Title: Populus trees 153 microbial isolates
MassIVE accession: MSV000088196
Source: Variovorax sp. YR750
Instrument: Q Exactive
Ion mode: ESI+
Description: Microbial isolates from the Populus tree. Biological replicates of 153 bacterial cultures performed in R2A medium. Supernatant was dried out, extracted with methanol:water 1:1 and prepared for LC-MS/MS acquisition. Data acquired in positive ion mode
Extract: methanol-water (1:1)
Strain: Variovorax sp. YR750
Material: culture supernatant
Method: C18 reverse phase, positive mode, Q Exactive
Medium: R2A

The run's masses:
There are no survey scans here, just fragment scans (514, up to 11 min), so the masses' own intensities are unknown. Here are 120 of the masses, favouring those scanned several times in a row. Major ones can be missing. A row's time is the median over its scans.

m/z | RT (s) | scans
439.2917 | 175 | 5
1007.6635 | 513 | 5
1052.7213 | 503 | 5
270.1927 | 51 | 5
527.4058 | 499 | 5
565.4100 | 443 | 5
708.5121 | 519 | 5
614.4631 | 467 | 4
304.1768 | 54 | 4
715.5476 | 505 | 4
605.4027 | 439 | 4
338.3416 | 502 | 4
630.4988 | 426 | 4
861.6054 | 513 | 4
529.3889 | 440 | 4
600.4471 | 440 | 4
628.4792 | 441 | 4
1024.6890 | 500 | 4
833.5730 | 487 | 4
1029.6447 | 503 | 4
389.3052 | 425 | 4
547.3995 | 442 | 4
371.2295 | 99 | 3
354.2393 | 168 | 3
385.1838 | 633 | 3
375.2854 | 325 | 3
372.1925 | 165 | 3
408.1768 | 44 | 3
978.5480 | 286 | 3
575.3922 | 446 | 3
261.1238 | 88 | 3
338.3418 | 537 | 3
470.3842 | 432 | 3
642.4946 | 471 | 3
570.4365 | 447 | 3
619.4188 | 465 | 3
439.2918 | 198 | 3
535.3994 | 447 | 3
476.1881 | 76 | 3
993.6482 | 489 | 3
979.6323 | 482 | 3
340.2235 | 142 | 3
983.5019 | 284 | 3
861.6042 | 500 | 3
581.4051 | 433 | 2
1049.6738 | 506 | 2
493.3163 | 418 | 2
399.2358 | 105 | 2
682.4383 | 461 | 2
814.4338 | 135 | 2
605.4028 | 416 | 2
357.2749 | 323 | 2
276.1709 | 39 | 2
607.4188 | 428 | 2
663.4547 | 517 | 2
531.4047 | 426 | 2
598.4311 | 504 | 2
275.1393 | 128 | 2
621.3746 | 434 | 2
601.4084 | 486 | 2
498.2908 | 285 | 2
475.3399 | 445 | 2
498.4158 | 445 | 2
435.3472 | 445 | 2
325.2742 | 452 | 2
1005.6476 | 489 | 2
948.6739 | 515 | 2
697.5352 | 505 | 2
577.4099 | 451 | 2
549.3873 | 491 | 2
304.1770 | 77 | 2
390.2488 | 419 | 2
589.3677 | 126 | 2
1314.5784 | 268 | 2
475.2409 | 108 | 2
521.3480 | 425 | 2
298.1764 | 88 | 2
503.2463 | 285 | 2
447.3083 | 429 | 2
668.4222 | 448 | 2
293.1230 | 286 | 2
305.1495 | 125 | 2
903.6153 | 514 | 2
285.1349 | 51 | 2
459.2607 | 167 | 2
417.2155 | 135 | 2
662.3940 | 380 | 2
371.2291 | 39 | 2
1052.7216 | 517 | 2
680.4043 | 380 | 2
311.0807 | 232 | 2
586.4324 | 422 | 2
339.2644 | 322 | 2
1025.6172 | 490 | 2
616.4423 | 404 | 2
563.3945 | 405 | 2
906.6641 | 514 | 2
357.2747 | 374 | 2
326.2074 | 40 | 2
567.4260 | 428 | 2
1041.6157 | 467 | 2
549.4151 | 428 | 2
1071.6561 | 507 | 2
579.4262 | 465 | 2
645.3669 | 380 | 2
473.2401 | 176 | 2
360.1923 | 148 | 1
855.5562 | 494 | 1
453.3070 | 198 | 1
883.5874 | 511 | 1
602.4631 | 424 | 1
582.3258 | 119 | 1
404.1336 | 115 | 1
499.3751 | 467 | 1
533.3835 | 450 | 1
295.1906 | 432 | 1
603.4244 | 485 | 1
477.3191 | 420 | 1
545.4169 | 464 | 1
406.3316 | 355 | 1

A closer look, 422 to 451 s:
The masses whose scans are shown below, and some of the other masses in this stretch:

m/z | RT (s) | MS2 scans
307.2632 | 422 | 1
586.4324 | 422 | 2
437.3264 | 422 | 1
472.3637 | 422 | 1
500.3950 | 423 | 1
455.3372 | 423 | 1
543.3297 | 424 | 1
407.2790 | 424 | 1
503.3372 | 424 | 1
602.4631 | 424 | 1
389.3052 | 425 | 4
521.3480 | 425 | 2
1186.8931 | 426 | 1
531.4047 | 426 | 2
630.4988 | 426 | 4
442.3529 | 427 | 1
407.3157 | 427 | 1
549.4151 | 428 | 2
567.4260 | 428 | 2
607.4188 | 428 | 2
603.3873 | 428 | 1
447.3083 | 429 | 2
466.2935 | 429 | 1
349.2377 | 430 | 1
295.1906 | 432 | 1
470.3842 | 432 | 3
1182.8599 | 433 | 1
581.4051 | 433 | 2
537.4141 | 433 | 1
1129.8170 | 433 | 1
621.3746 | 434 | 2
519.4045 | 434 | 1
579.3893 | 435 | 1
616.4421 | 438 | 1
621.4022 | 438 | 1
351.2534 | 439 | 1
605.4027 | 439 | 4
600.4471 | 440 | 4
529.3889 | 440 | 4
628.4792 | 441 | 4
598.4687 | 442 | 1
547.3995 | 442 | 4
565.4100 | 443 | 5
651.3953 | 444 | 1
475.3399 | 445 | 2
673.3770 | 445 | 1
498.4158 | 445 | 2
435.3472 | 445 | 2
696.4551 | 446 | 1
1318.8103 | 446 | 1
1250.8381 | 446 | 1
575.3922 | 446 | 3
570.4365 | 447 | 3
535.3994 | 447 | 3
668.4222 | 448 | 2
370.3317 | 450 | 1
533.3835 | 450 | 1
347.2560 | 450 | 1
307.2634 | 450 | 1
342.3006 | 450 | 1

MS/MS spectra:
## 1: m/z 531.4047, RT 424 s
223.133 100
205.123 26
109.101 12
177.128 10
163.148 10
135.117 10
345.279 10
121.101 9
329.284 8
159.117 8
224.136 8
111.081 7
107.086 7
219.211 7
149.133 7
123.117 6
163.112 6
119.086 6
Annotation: Composition C33H55O5+; not identified further. (p = 0.99).
Fragment ions:
  107.086 C8H11+
  109.101 C8H13+
  111.081 C7H11O+
  119.086 C9H11+
  121.101 C9H13+
  123.117 C9H15+
  135.117 C10H15+
  149.133 C11H17+
  159.117 C12H15+
  163.112 C11H15O+
  163.148 C12H19+
  177.128 C12H17O+
  205.123 C13H17O2+
  219.211 C16H27+
  223.133 C13H19O3+
  329.284 C23H37O+
  345.279 C23H37O2+

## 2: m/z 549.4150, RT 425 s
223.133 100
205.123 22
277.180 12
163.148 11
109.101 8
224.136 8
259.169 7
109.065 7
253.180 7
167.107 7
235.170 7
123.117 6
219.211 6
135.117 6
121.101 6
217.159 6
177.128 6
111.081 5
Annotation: Composition C33H57O6+; not identified further. (p = 0.97).
Fragment ions:
  109.065 C7H9O+
  109.101 C8H13+
  111.081 C7H11O+
  121.101 C9H13+
  123.117 C9H15+
  135.117 C10H15+
  163.148 C12H19+
  167.107 C10H15O2+
  177.128 C12H17O+
  205.123 C13H17O2+
  217.159 C15H21O+
  219.211 C16H27+
  223.133 C13H19O3+
  235.170 C15H23O2+
  253.180 C15H25O3+
  259.169 C17H23O2+
  277.180 C17H25O3+

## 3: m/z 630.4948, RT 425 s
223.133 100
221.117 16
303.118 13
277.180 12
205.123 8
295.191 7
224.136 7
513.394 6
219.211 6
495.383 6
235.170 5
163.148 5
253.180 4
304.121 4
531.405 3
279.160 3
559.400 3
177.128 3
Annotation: Tentative composition C35H68NO8+. The call may need more than this one scan. (p = 0.65).
Fragment ions:
  163.148 C12H19+
  205.123 C13H17O2+
  219.211 C16H27+
  221.117 C13H17O3+
  223.133 C13H19O3+
  235.170 C15H23O2+
  253.180 C15H25O3+
  277.180 C17H25O3+
  295.191 C17H27O4+
  513.394 C33H53O4+

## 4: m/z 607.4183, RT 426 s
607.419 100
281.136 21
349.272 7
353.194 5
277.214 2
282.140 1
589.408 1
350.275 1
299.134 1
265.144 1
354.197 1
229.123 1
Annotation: No confident formula. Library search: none.

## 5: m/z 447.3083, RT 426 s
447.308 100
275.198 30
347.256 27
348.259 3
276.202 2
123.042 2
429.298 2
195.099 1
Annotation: Likely formula C25H44O5 ([M+Na]+, ion C25H44NaO5+). (p = 0.97).
Fragment ions:
  123.042 C5H8NaO2+
  195.099 C9H16NaO3+
  275.198 C16H28NaO2+
  347.256 C20H36NaO3+
  429.298 C25H42NaO4+ loss of H2O
  447.308 precursor

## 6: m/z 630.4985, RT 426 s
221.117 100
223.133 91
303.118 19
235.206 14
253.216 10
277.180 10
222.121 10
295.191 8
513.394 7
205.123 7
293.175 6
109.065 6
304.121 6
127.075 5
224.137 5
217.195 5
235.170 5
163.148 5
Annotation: Low-mass fragments fit 127.075 C7H11O2+, 109.065 C7H9O+. No confident formula. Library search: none.

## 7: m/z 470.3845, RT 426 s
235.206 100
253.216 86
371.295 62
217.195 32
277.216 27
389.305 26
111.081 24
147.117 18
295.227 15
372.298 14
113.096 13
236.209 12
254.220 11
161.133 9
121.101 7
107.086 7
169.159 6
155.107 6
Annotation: Likely formula C27H48O5 ([M+NH4]+, ion C27H52NO5+). (p = 0.84).
Fragment ions:
  107.086 C8H11+
  111.081 C7H11O+
  113.096 C7H13O+
  121.101 C9H13+
  147.117 C11H15+
  155.107 C9H15O2+
  161.133 C12H17+
  169.159 C11H21O+
  217.195 C16H25+
  235.206 C16H27O+
  253.216 C16H29O2+
  295.227 C18H31O3+
  371.295 C25H39O2+
  389.305 C25H41O3+

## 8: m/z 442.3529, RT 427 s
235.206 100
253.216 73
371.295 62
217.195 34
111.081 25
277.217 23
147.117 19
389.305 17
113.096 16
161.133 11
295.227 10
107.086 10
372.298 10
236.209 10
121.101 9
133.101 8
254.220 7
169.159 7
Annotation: Comes out with scan 5, and the two masses fit one molecule, C25H44O5, as [M+Na]+ there and [M+NH4]+ here. That would make the ion C25H48NO5+.
Fragment ions:
  107.086 C8H11+
  111.081 C7H11O+
  113.096 C7H13O+
  121.101 C9H13+
  133.101 C10H13+
  147.117 C11H15+
  161.133 C12H17+
  169.159 C11H21O+
  217.195 C16H25+
  235.206 C16H27O+
  253.216 C16H29O2+
  295.227 C18H31O3+
  371.295 C25H39O2+
  389.305 C25H41O3+ loss of 2 H2O + NH3

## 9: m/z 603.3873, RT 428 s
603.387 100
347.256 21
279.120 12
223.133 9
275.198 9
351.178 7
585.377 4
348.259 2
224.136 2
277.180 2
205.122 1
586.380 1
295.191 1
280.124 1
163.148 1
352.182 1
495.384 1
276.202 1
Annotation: Likely formula C33H56O8 ([M+Na]+, ion C33H56NaO8+). (p = 0.85).
Fragment ions:
  205.122 C13H17O2+
  223.133 C13H19O3+
  275.198 C16H28NaO2+
  277.180 C17H25O3+
  279.120 C13H20NaO5+
  295.191 C17H27O4+
  347.256 C20H36NaO3+
  351.178 C17H28NaO6+
  585.377 C33H54NaO7+ loss of H2O
  603.387 precursor

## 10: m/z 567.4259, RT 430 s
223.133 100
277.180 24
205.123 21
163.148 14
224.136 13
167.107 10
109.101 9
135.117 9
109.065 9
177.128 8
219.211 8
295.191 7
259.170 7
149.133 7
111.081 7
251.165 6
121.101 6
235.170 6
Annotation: Tentative composition C33H59O7+. (p = 0.53).
Fragment ions:
  109.065 C7H9O+
  109.101 C8H13+
  111.081 C7H11O+
  121.101 C9H13+
  135.117 C10H15+
  149.133 C11H17+
  163.148 C12H19+
  167.107 C10H15O2+
  177.128 C12H17O+
  205.123 C13H17O2+
  219.211 C16H27+
  223.133 C13H19O3+
  235.170 C15H23O2+
  251.165 C15H23O3+
  259.170 C17H23O2+
  277.180 C17H25O3+
  295.191 C17H27O4+

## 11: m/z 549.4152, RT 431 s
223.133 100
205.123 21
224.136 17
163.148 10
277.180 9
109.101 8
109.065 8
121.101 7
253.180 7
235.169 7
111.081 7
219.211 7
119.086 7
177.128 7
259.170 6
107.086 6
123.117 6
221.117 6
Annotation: Composition C33H57O6+; not identified further. (p = 0.97).
Fragment ions:
  107.086 C8H11+
  109.065 C7H9O+
  109.101 C8H13+
  111.081 C7H11O+
  119.086 C9H11+
  121.101 C9H13+
  123.117 C9H15+
  163.148 C12H19+
  177.128 C12H17O+
  205.123 C13H17O2+
  219.211 C16H27+
  221.117 C13H17O3+
  223.133 C13H19O3+
  235.169 C15H23O2+
  253.180 C15H25O3+
  259.170 C17H23O2+
  277.180 C17H25O3+

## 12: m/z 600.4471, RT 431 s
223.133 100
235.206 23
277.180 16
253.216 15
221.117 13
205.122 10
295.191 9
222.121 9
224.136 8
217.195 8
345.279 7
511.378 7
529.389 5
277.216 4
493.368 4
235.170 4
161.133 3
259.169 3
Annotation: Likely formula C33H58O8 ([M+NH4]+, ion C33H62NO8+). (p = 0.90).
Fragment ions:
  205.122 C13H17O2+
  217.195 C16H25+
  221.117 C13H17O3+
  223.133 C13H19O3+
  235.206 C16H27O+
  253.216 C16H29O2+
  277.180 C17H25O3+
  277.216 C18H29O2+
  295.191 C17H27O4+
  511.378 C33H51O4+
  529.389 C33H53O5+

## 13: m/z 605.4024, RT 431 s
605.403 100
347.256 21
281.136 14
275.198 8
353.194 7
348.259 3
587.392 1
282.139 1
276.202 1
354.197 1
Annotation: Comes out with scan 12, and together they fit one molecule, C33H58O8, as [M+NH4]+ there and [M+Na]+ here. That would make the ion C33H58NaO8+.
Fragment ions:
  275.198 C16H28NaO2+
  281.136 C13H22NaO5+
  347.256 C20H36NaO3+
  353.194 C17H30NaO6+
  587.392 C33H56NaO7+ loss of H2O
  605.403 precursor

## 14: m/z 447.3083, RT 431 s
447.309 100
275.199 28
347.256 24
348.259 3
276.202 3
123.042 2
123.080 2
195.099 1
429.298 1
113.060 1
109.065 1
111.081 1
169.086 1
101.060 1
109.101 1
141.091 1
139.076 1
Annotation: Likely formula C25H44O5 ([M+Na]+, ion C25H44NaO5+). (p = 0.97).
Fragment ions:
  123.042 C5H8NaO2+
  123.080 C8H11O+
  195.099 C9H16NaO3+
  275.199 C16H28NaO2+
  347.256 C20H36NaO3+
  429.298 C25H42NaO4+ loss of H2O
  447.309 precursor

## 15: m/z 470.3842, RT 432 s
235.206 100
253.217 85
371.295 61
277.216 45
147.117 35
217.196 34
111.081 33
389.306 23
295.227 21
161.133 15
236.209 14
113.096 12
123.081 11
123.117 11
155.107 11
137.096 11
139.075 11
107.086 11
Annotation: Likely formula C27H48O5 ([M+NH4]+, ion C27H52NO5+). (p = 0.84).
Fragment ions:
  107.086 C8H11+
  111.081 C7H11O+
  113.096 C7H13O+
  123.081 C8H11O+
  123.117 C9H15+
  137.096 C9H13O+
  139.075 C8H11O2+
  147.117 C11H15+
  155.107 C9H15O2+
  161.133 C12H17+
  217.196 C16H25+
  235.206 C16H27O+
  253.217 C16H29O2+
  295.227 C18H31O3+
  371.295 C25H39O2+
  389.306 C25H41O3+

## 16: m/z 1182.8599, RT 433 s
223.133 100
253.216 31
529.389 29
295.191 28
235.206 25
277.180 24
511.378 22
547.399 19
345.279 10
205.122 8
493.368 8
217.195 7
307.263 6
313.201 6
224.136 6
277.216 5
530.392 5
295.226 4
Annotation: Likely formula C33H58O8 ([2M+NH4]+, ion C66H120NO16+). Another ion of the same compound would help confirm this. (p = 0.84).
Fragment ions:
  205.122 C13H17O2+
  217.195 C16H25+
  223.133 C13H19O3+
  235.206 C16H27O+
  253.216 C16H29O2+
  277.180 C17H25O3+
  277.216 C18H29O2+
  295.191 C17H27O4+
  295.226 C18H31O3+
  307.263 C20H35O2+
  313.201 C17H29O5+
  345.279 C23H37O2+
  493.368 C33H49O3+
  511.378 C33H51O4+

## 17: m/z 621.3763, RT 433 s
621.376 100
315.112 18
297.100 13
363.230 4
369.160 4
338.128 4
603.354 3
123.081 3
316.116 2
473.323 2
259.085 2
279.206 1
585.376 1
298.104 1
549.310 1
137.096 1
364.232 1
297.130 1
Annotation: Tentative composition C33H58KO8+. Another ion of the same compound would help confirm this.

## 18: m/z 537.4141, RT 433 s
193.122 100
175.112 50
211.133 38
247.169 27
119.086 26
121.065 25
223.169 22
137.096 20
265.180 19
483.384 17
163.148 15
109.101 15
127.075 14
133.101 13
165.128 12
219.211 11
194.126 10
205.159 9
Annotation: Composition C32H57O6+; not identified further. (p = 0.96).
Fragment ions:
  109.101 C8H13+
  119.086 C9H11+
  121.065 C8H9O+
  127.075 C7H11O2+
  133.101 C10H13+
  137.096 C9H13O+
  163.148 C12H19+
  165.128 C11H17O+
  175.112 C12H15O+
  193.122 C12H17O2+
  205.159 C14H21O+
  211.133 C12H19O3+
  219.211 C16H27+
  223.169 C14H23O2+
  247.169 C16H23O2+
  265.180 C16H25O3+
  483.384 C32H51O3+ loss of 3 H2O

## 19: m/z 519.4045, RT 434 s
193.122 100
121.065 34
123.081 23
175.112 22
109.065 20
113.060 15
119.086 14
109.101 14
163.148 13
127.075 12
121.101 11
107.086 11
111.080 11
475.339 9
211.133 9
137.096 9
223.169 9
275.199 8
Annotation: Composition C32H55O5+; not identified further. (p = 0.96).
Fragment ions:
  107.086 C8H11+
  109.065 C7H9O+
  109.101 C8H13+
  111.080 C7H11O+
  113.060 C6H9O2+
  119.086 C9H11+
  121.065 C8H9O+
  121.101 C9H13+
  123.081 C8H11O+
  127.075 C7H11O2+
  137.096 C9H13O+
  163.148 C12H19+
  175.112 C12H15O+
  193.122 C12H17O2+
  211.133 C12H19O3+
  223.169 C14H23O2+

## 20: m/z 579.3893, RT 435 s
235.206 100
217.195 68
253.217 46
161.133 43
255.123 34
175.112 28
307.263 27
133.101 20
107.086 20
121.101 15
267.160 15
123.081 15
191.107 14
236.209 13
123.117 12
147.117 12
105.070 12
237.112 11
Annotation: Tentative composition C33H55O8+. (p = 0.85).
Fragment ions:
  105.070 C8H9+
  107.086 C8H11+
  121.101 C9H13+
  123.081 C8H11O+
  123.117 C9H15+
  133.101 C10H13+
  147.117 C11H15+
  161.133 C12H17+
  175.112 C12H15O+
  191.107 C12H15O2+
  217.195 C16H25+
  235.206 C16H27O+
  237.112 C13H17O4+
  253.217 C16H29O2+
  255.123 C13H19O5+
  267.160 C15H23O4+
  307.263 C20H35O2+

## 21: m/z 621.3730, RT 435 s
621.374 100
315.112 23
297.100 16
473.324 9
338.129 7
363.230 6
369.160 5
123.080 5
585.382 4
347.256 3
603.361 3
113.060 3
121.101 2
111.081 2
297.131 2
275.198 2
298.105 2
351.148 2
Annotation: Losses from the precursor: H2O to 603.361. Low-mass fragments fit 123.080 C8H11O+, 121.101 C9H13+, 113.060 C6H9O2+, 111.081 C7H11O+. No confident formula. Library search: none.

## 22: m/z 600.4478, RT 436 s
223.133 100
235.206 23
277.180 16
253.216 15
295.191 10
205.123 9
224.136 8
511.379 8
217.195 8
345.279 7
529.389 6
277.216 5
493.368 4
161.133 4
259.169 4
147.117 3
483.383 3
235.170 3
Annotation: Likely formula C33H58O8 ([M+NH4]+, ion C33H62NO8+). (p = 0.90).
Fragment ions:
  205.123 C13H17O2+
  217.195 C16H25+
  223.133 C13H19O3+
  235.206 C16H27O+
  253.216 C16H29O2+
  277.180 C17H25O3+
  277.216 C18H29O2+
  295.191 C17H27O4+
  511.379 C33H51O4+
  529.389 C33H53O5+

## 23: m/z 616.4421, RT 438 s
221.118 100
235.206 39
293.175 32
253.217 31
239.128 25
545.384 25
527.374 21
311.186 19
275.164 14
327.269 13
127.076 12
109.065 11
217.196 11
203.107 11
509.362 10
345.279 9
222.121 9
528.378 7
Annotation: Likely formula C33H58O9 ([M+NH4]+, ion C33H62NO9+). (p = 0.95).
Fragment ions:
  109.065 C7H9O+
  127.076 C7H11O2+
  203.107 C13H15O2+
  217.196 C16H25+
  221.118 C13H17O3+
  235.206 C16H27O+
  239.128 C13H19O4+
  253.217 C16H29O2+
  275.164 C17H23O3+
  293.175 C17H25O4+
  311.186 C17H27O5+
  327.269 C23H35O+
  527.374 C33H51O5+
  545.384 C33H53O6+

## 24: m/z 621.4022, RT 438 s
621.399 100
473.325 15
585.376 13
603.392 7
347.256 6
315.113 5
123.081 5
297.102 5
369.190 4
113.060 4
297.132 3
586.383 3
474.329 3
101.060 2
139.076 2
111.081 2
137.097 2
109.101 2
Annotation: Losses from the precursor: H2O to 603.392. Low-mass fragments fit 139.076 C8H11O2+, 137.097 C9H13O+, 123.081 C8H11O+, 113.060 C6H9O2+, 111.081 C7H11O+, 109.101 C8H13+, 101.060 C5H9O2+. No confident formula. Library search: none.

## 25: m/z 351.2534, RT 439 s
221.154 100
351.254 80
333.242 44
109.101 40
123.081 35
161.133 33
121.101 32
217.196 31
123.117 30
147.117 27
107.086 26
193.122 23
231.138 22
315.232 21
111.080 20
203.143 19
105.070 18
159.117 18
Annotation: Composition C21H35O4+; not identified further. (p = 1.00).
Fragment ions:
  105.070 C8H9+
  107.086 C8H11+
  109.101 C8H13+
  111.080 C7H11O+
  121.101 C9H13+
  123.081 C8H11O+
  123.117 C9H15+
  147.117 C11H15+
  159.117 C12H15+
  161.133 C12H17+
  193.122 C12H17O2+
  203.143 C14H19O+
  217.196 C16H25+
  221.154 C14H21O2+
  315.232 C21H31O2+ loss of 2 H2O
  333.242 C21H33O3+ loss of H2O
  351.254 precursor

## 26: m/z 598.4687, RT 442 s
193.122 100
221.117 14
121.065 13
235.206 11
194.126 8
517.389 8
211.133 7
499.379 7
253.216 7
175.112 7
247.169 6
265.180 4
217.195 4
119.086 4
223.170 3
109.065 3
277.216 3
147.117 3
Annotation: Candidate ion formulas, none certain: C34H64NO7+, score 0.83. Under C34H64NO7+: peaks explained: 517.389 C32H53O5+, 499.379 C32H51O4+, 265.180 C16H25O3+, 253.216 C16H29O2+, 247.169 C16H23O2+, 235.206 C16H27O+, 221.117 C13H17O3+, 211.133 C12H19O3+, 193.122 C12H17O2+, 175.112 C12H15O+, 121.065 C8H9O+. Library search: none.

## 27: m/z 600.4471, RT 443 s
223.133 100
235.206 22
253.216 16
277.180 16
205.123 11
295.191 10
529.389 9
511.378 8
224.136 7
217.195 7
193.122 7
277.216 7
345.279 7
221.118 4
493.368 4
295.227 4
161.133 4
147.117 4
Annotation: Likely formula C33H58O8 ([M+NH4]+, ion C33H62NO8+). (p = 0.90).
Fragment ions:
  193.122 C12H17O2+
  205.123 C13H17O2+
  217.195 C16H25+
  223.133 C13H19O3+
  235.206 C16H27O+
  253.216 C16H29O2+
  277.180 C17H25O3+
  277.216 C18H29O2+
  295.191 C17H27O4+
  511.378 C33H51O4+
  529.389 C33H53O5+

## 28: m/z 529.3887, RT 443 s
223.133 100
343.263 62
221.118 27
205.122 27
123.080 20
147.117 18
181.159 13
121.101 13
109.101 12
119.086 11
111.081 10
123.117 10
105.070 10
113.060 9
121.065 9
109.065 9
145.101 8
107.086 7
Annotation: Composition C33H53O5+; not identified further. (p = 0.97).
Fragment ions:
  105.070 C8H9+
  107.086 C8H11+
  109.065 C7H9O+
  109.101 C8H13+
  111.081 C7H11O+
  113.060 C6H9O2+
  119.086 C9H11+
  121.065 C8H9O+
  121.101 C9H13+
  123.080 C8H11O+
  123.117 C9H15+
  145.101 C11H13+
  147.117 C11H15+
  181.159 C12H21O+
  205.122 C13H17O2+
  221.118 C13H17O3+
  223.133 C13H19O3+
  343.263 C23H35O2+

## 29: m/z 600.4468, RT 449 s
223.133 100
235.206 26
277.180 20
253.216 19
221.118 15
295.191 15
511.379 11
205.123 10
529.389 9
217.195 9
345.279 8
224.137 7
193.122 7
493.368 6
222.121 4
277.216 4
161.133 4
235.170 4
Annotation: Likely formula C33H58O8 ([M+NH4]+, ion C33H62NO8+). (p = 0.90).
Fragment ions:
  161.133 C12H17+
  193.122 C12H17O2+
  205.123 C13H17O2+
  217.195 C16H25+
  221.118 C13H17O3+
  223.133 C13H19O3+
  235.206 C16H27O+
  253.216 C16H29O2+
  277.180 C17H25O3+
  277.216 C18H29O2+
  295.191 C17H27O4+
  511.379 C33H51O4+
  529.389 C33H53O5+

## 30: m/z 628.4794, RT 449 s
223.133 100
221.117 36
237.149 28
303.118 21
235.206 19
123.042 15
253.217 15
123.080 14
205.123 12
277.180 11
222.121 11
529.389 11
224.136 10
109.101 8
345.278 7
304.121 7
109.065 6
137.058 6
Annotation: Likely formula C35H62O8 ([M+NH4]+, ion C35H66NO8+). (p = 0.87).
Fragment ions:
  109.065 C7H9O+
  109.101 C8H13+
  123.080 C8H11O+
  205.123 C13H17O2+
  221.117 C13H17O3+
  223.133 C13H19O3+
  235.206 C16H27O+
  237.149 C14H21O3+
  253.217 C16H29O2+
  277.180 C17H25O3+
  345.278 C23H37O2+
  529.389 C33H53O5+

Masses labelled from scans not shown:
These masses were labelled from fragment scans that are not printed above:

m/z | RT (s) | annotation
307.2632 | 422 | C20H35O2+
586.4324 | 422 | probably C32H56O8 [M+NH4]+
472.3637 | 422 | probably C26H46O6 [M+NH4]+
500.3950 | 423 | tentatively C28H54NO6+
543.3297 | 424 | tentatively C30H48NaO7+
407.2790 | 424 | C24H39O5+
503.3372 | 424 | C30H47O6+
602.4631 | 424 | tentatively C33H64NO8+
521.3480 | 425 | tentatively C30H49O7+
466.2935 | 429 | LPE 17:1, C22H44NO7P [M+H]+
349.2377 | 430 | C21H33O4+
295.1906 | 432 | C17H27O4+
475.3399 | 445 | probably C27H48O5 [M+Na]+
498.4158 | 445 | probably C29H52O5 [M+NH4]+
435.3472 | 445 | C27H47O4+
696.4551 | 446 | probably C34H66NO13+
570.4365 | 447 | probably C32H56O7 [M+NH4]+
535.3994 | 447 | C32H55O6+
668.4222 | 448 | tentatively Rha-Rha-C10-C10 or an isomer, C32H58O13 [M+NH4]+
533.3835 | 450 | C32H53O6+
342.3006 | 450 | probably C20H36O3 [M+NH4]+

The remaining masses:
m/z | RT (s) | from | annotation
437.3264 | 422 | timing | probably [M+H-H2O]+ of the molecule that gives 472.3637 (C26H46O6)
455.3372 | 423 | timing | probably [M+H]+ of the molecule that gives 472.3637 (C26H46O6)
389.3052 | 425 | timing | probably [M+H-2H2O]+ of the molecule that gives 442.3529 (C25H44O5)
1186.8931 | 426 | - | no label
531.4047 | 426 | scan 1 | C33H55O5+
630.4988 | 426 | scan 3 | tentatively C35H68NO8+
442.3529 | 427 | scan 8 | probably C25H44O5 [M+NH4]+
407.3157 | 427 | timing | probably [M+H-H2O]+ of the molecule that gives 442.3529 (C25H44O5)
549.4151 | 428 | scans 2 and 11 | C33H57O6+
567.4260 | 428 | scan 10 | tentatively C33H59O7+
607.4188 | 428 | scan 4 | no label
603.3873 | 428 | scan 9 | probably C33H56O8 [M+Na]+
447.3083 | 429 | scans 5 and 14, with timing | probably [M+Na]+ of the molecule that gives 442.3529 (C25H44O5)
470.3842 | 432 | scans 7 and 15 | probably C27H48O5 [M+NH4]+
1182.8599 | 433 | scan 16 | probably C33H58O8 [2M+NH4]+
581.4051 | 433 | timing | probably [M+H]+ of the molecule that gives 603.3873 (C33H56O8)
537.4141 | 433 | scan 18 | C32H57O6+
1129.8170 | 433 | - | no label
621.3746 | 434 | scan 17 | tentatively C33H58KO8+
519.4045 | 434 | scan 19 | C32H55O5+
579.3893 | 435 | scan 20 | tentatively C33H55O8+
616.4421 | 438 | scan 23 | probably C33H58O9 [M+NH4]+
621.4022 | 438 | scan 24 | no label
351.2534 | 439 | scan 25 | C21H35O4+
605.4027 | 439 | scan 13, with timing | probably [M+Na]+ of the molecule that gives 600.4471 (C33H58O8)
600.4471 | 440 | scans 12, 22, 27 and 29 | probably C33H58O8 [M+NH4]+
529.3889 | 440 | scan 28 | C33H53O5+
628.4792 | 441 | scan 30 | probably C35H62O8 [M+NH4]+
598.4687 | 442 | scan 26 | no label
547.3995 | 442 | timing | probably [M+H-2H2O]+ of the molecule that gives 600.4471 (C33H58O8)
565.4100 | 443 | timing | probably [M+H-H2O]+ of the molecule that gives 600.4471 (C33H58O8)
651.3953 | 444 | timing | probably [M+H]+ of the molecule that gives 668.4222 (tentatively Rha-Rha-C10-C10 or an isomer)
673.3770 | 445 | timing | probably [M+Na]+ of the molecule that gives 668.4222 (tentatively Rha-Rha-C10-C10 or an isomer)
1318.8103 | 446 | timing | probably [2M+NH4]+ of the molecule that gives 668.4222 (tentatively Rha-Rha-C10-C10 or an isomer)
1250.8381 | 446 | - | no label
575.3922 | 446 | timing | probably [M+Na]+ of the molecule that gives 570.4365 (C32H56O7)
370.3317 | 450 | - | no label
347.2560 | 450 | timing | probably [M+Na]+ of the molecule that gives 342.3006 (C20H36O3)
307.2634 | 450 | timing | probably [M+H-H2O]+ of the molecule that gives 342.3006 (C20H36O3)

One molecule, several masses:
- At 422 s, 3 masses probably come from one molecule, C26H46O6: 472.3637 [M+NH4]+, 455.3372 [M+H]+ and 437.3264 [M+H-H2O]+.
- At 427 s, 4 masses probably come from one molecule, C25H44O5: 442.3529 [M+NH4]+, 447.3083 [M+Na]+, 407.3157 [M+H-H2O]+ and 389.3052 [M+H-2H2O]+.
- At 428 s, 2 masses probably come from one molecule, C33H56O8: 603.3873 [M+Na]+ and 581.4051 [M+H]+.
- At 440 s, 4 masses probably come from one molecule, C33H58O8: 600.4471 [M+NH4]+, 605.4027 [M+Na]+, 565.4100 [M+H-H2O]+ and 547.3995 [M+H-2H2O]+.
- At 447 s, 2 masses probably come from one molecule, C32H56O7: 570.4365 [M+NH4]+ and 575.3922 [M+Na]+.
- At 448 s, 4 masses probably come from one molecule, tentatively Rha-Rha-C10-C10 or an isomer (C32H58O13): 668.4222 [M+NH4]+, 651.3953 [M+H]+, 673.3770 [M+Na]+ and 1318.8103 [2M+NH4]+.
- At 450 s, 3 masses probably come from one molecule, C20H36O3: 342.3006 [M+NH4]+, 347.2560 [M+Na]+ and 307.2634 [M+H-H2O]+.